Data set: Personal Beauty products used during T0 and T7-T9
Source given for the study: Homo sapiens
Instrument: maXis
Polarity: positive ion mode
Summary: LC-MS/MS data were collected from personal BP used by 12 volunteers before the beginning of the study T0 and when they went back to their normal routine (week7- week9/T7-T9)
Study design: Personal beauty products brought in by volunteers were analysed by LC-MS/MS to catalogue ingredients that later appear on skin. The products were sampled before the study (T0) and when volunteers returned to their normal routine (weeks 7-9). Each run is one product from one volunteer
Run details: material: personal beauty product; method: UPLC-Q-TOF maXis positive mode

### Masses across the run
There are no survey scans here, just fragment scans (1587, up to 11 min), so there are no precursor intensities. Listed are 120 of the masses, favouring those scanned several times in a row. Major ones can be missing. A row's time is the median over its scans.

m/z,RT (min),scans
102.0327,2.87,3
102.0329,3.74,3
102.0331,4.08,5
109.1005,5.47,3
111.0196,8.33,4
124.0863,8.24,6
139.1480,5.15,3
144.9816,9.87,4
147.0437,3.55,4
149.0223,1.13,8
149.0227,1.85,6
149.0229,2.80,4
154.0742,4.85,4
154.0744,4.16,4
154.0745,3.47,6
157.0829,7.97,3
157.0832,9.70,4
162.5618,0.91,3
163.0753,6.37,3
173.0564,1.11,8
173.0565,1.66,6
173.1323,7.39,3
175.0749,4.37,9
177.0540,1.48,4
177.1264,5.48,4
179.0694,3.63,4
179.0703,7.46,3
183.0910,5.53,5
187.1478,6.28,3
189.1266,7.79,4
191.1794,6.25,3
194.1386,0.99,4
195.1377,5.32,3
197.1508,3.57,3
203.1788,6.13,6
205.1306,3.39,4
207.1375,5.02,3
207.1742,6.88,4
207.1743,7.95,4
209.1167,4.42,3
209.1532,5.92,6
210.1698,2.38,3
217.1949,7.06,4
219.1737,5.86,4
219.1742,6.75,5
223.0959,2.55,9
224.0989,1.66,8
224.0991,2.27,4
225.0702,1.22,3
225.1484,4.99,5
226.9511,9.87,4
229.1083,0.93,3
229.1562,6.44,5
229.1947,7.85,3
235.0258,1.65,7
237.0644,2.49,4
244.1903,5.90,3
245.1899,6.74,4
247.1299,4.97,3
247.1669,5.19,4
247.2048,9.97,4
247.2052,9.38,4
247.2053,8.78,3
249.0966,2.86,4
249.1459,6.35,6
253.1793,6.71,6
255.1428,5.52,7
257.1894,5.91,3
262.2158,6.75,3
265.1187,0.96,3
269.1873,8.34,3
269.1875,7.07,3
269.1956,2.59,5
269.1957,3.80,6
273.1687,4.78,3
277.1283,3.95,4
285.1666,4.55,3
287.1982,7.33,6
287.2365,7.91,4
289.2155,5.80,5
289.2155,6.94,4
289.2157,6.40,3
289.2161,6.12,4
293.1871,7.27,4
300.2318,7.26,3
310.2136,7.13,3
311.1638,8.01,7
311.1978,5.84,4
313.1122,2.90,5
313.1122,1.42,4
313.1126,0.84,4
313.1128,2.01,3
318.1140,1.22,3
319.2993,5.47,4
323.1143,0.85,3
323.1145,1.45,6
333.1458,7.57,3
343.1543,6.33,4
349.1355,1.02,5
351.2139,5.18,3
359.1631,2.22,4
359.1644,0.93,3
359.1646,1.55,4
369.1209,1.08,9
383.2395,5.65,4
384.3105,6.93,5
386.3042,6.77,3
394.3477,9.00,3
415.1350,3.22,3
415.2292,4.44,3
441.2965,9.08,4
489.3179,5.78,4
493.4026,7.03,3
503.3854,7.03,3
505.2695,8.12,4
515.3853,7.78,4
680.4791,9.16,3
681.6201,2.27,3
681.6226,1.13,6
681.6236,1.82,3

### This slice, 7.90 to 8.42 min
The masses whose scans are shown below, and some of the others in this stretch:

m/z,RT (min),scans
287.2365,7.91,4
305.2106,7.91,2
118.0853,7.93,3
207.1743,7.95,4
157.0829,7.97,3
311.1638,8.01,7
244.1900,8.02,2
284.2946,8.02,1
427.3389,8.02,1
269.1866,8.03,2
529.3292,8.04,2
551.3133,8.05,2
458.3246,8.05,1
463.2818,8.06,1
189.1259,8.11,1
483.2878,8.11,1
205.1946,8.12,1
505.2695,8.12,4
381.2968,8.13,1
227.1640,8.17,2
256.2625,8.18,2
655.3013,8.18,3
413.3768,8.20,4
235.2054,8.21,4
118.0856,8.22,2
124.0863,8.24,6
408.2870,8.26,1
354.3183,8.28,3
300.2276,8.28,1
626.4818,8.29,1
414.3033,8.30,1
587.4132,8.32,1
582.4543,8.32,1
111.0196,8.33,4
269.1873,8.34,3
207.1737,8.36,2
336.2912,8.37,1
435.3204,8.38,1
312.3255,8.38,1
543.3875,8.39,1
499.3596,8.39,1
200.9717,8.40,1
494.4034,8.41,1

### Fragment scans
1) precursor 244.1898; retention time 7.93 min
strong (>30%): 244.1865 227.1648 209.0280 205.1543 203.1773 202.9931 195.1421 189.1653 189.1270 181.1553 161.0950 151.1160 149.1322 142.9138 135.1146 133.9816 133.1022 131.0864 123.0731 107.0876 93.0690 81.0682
Ion formula probably C13H26NO3+. Some main peaks are unassigned, so the spectrum may be mixed.

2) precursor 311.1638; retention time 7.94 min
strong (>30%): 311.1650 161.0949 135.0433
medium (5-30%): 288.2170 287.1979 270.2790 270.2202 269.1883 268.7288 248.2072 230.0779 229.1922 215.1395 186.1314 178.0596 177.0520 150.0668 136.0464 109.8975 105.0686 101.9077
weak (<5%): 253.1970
[M+H]+ of C20H22O3; best candidate, uncertain: Avobenzone, COc1ccc(C(=O)CC(=O)c2ccc(C(C)(C)C)cc2)cc1. Confidence 0.56.
Peak formulas, by exact mass: m/z 105.0686 C8H9+ | m/z 135.0433 C8H7O2+ | m/z 161.0949 C11H13O+ | m/z 311.1650 C20H23O3+ (precursor)
Ranked candidates for C20H22O3 [M+H]+: Avobenzone, COc1ccc(C(=O)CC(=O)c2ccc(C(C)(C)C)cc2)cc1 (0.56) | 1-(4-tert-butylphenyl)-3-(3-methoxyphenyl)propane-1,3-dione, COc1cccc(C(=O)CC(=O)c2ccc(C(C)(C)C)cc2)c1 (0.06) | none of these (0.38)

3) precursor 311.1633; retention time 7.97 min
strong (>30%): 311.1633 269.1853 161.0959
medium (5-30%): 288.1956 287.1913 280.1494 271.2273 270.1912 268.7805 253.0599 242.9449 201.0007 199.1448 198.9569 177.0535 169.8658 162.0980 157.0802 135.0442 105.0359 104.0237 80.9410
[M+H]+ of C20H22O3; best candidate, uncertain: Avobenzone, COc1ccc(C(=O)CC(=O)c2ccc(C(C)(C)C)cc2)cc1.

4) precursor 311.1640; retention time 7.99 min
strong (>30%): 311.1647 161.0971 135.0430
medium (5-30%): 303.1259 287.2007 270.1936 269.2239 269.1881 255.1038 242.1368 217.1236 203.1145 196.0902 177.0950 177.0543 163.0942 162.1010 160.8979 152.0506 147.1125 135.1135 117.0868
[M+H]+ of C20H22O3; best candidate, uncertain: Avobenzone, COc1ccc(C(=O)CC(=O)c2ccc(C(C)(C)C)cc2)cc1.

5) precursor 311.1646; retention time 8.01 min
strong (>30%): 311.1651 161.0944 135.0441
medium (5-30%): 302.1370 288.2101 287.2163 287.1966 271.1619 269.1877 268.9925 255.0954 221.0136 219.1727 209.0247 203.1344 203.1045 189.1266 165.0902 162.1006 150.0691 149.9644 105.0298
Composition C20H23O3+; not identified further.

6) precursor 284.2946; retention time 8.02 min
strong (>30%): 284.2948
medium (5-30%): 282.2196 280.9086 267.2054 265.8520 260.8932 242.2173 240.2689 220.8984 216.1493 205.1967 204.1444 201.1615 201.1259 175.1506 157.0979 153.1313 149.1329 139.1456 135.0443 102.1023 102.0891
Ion formula probably C18H38NO+.

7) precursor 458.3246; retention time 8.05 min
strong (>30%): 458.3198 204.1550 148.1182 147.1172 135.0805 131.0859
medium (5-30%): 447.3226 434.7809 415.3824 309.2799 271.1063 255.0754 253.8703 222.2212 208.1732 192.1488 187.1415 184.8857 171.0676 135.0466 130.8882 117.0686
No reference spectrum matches. Formula: undetermined. Fragments with one fitting formula: 147.1172 C11H15+, 131.0859 C10H11+.

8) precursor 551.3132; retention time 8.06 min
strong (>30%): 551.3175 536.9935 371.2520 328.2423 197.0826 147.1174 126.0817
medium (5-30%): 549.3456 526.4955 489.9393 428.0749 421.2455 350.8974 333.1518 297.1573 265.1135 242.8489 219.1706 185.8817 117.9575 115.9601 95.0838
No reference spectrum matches. Formula: undetermined. Losses from the precursor: C6H12O6 to 371.2520. Fragments with one fitting formula: 147.1174 C11H15+.

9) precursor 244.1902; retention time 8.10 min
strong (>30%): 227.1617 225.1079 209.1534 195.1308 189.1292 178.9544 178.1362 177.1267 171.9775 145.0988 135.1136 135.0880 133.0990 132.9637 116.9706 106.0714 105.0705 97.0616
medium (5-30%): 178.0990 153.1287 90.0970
Ion formula probably C13H26NO3+. Some main peaks are unassigned, so the spectrum may be mixed.

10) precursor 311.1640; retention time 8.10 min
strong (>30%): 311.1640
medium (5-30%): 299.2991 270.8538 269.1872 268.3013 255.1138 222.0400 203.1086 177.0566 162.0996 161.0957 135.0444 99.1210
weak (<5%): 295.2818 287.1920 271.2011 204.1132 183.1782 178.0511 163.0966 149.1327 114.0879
[M+H]+ of C20H22O3; best candidate, uncertain: Avobenzone, COc1ccc(C(=O)CC(=O)c2ccc(C(C)(C)C)cc2)cc1.

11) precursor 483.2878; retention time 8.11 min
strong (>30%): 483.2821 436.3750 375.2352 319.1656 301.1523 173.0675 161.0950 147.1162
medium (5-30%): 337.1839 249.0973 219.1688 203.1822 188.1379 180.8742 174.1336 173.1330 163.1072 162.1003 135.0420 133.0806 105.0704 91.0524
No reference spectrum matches. Formula: undetermined. Fragments with one fitting formula: 174.1336 C6H16N5O+, 173.1330 C13H17+, 105.0704 C8H9+.

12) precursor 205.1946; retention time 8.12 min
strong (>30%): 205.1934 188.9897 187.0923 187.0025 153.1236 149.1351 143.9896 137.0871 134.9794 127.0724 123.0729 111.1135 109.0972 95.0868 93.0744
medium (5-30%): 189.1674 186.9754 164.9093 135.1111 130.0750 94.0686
Composition C15H25+; not identified further. Some main peaks are unassigned, so the spectrum may be mixed.

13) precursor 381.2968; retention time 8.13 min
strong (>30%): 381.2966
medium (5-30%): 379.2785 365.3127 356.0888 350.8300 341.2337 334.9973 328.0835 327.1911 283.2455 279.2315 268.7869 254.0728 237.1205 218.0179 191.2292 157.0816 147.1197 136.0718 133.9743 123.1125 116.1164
Composition C21H42NaO4+; not identified further. Another ion of the same compound would help confirm this.

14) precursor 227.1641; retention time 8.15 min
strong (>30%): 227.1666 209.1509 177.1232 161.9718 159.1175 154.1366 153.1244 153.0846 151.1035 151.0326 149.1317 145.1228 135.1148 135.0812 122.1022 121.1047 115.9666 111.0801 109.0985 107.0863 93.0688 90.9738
Composition C13H23O3+; not identified further. Some main peaks are unassigned, so the spectrum may be mixed.

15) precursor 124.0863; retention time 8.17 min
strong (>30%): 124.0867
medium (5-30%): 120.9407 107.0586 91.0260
Ion formula probably C6H10N3+. This scan alone may not settle the call.

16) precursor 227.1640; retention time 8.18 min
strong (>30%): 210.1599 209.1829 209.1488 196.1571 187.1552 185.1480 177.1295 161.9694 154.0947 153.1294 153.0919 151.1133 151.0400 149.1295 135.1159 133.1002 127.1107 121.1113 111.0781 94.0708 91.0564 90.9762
Composition C13H23O3+; not identified further. Some main peaks are unassigned, so the spectrum may be mixed.

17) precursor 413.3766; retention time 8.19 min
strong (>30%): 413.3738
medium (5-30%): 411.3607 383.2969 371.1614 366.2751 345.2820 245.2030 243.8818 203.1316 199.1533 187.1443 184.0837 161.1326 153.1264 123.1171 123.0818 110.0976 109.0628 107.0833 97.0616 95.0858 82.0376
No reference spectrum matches. Formula: undetermined. Fragments with one fitting formula: 161.1326 C12H17+, 123.1171 C9H15+, 123.0818 C8H11O+, 110.0976 C7H12N+, 95.0858 C7H11+.

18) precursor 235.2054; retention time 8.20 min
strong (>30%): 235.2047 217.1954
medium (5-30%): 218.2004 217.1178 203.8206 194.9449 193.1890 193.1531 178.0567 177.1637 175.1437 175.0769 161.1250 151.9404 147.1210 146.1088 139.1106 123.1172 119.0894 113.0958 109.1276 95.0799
Ion formula probably C16H27O+.

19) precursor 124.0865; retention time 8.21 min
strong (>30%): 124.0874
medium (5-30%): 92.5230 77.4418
Ion formula probably C6H10N3+. This scan alone may not settle the call.

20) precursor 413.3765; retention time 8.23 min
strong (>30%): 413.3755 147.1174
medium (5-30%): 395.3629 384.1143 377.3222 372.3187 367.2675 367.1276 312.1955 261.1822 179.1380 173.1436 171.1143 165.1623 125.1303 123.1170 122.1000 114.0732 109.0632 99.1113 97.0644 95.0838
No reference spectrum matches. Ranked ion formulas (unconfirmed): C24H49N2O3+, score 0.36. Losses from the precursor: H2O to 395.3629. Fragments with one fitting formula: 147.1174 C11H15+, 123.1170 C9H15+.

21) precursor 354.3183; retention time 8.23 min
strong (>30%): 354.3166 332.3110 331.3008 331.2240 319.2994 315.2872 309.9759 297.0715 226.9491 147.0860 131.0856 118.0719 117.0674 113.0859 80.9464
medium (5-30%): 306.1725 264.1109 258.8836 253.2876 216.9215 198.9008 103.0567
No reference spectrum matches. Formula: undetermined. Fragments with one fitting formula: 131.0856 C10H11+.

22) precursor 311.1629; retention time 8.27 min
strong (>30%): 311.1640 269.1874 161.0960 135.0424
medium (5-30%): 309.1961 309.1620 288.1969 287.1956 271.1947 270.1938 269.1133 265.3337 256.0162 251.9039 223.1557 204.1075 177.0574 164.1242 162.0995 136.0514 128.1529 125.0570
Ion formula probably C20H23O3+. This scan alone may not settle the call. Some main peaks are unassigned, so the spectrum may be mixed.

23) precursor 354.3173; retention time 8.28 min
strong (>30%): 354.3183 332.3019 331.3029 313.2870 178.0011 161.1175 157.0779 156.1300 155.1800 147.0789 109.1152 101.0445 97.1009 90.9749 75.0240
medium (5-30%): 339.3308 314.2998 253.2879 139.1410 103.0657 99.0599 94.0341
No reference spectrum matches. Formula: undetermined. Fragments with one fitting formula: 155.1800 C11H23+, 97.1009 C7H13+.

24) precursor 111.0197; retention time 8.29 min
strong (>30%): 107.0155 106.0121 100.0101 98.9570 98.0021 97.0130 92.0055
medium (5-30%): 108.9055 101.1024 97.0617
Ion formula probably C2H8O3P+. This scan alone may not settle the call. Some main peaks are unassigned, so the spectrum may be mixed.

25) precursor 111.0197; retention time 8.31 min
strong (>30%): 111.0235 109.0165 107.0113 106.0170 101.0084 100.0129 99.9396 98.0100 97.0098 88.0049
Ion formula probably C2H8O3P+. This scan alone may not settle the call. Some main peaks are unassigned, so the spectrum may be mixed.

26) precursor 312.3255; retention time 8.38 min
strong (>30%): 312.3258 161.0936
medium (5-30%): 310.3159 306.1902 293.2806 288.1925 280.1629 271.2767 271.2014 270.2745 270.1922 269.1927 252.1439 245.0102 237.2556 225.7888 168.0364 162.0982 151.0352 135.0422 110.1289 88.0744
Ion formula probably C20H42NO+. This spectrum alone may not be enough to confirm it.

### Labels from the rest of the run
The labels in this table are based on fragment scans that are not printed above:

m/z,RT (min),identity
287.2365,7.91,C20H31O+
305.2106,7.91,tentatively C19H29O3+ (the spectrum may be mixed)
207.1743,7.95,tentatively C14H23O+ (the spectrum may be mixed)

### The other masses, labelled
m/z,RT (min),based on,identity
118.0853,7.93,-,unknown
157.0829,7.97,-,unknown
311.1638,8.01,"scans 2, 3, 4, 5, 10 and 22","tentatively Avobenzone, C20H22O3 [M+H]+"
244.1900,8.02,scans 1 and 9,tentatively C13H26NO3+ (the spectrum may be mixed)
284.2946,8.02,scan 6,tentatively C18H38NO+
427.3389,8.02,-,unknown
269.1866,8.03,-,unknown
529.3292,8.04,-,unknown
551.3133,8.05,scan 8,unknown
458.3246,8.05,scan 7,unknown
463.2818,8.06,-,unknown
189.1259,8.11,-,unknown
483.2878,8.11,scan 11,unknown
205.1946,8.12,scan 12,probably C15H25+ (the spectrum may be mixed)
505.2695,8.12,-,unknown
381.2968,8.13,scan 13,probably C21H42NaO4+
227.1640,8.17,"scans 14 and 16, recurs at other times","probably C13H23O3+ (the spectrum may be mixed) (perhaps background, or a peak's tail)"
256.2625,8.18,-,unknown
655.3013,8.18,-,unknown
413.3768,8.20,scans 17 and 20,unknown
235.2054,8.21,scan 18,tentatively C16H27O+
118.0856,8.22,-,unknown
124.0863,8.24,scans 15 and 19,tentatively C6H10N3+
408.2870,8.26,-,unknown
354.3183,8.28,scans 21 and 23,unknown
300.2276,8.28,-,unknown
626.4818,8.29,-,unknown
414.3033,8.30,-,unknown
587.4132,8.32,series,"probably a PEG-type polymer or detergent, in a series with steps of C2H4O"
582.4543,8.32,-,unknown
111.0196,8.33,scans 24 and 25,tentatively C2H8O3P+ (the spectrum may be mixed)
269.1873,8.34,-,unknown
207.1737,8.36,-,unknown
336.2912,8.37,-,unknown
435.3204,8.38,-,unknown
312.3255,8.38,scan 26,tentatively C20H42NO+
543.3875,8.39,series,"probably a PEG-type polymer or detergent, in a series with steps of C2H4O"
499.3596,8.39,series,"probably a PEG-type polymer or detergent, in a series with steps of C2H4O"
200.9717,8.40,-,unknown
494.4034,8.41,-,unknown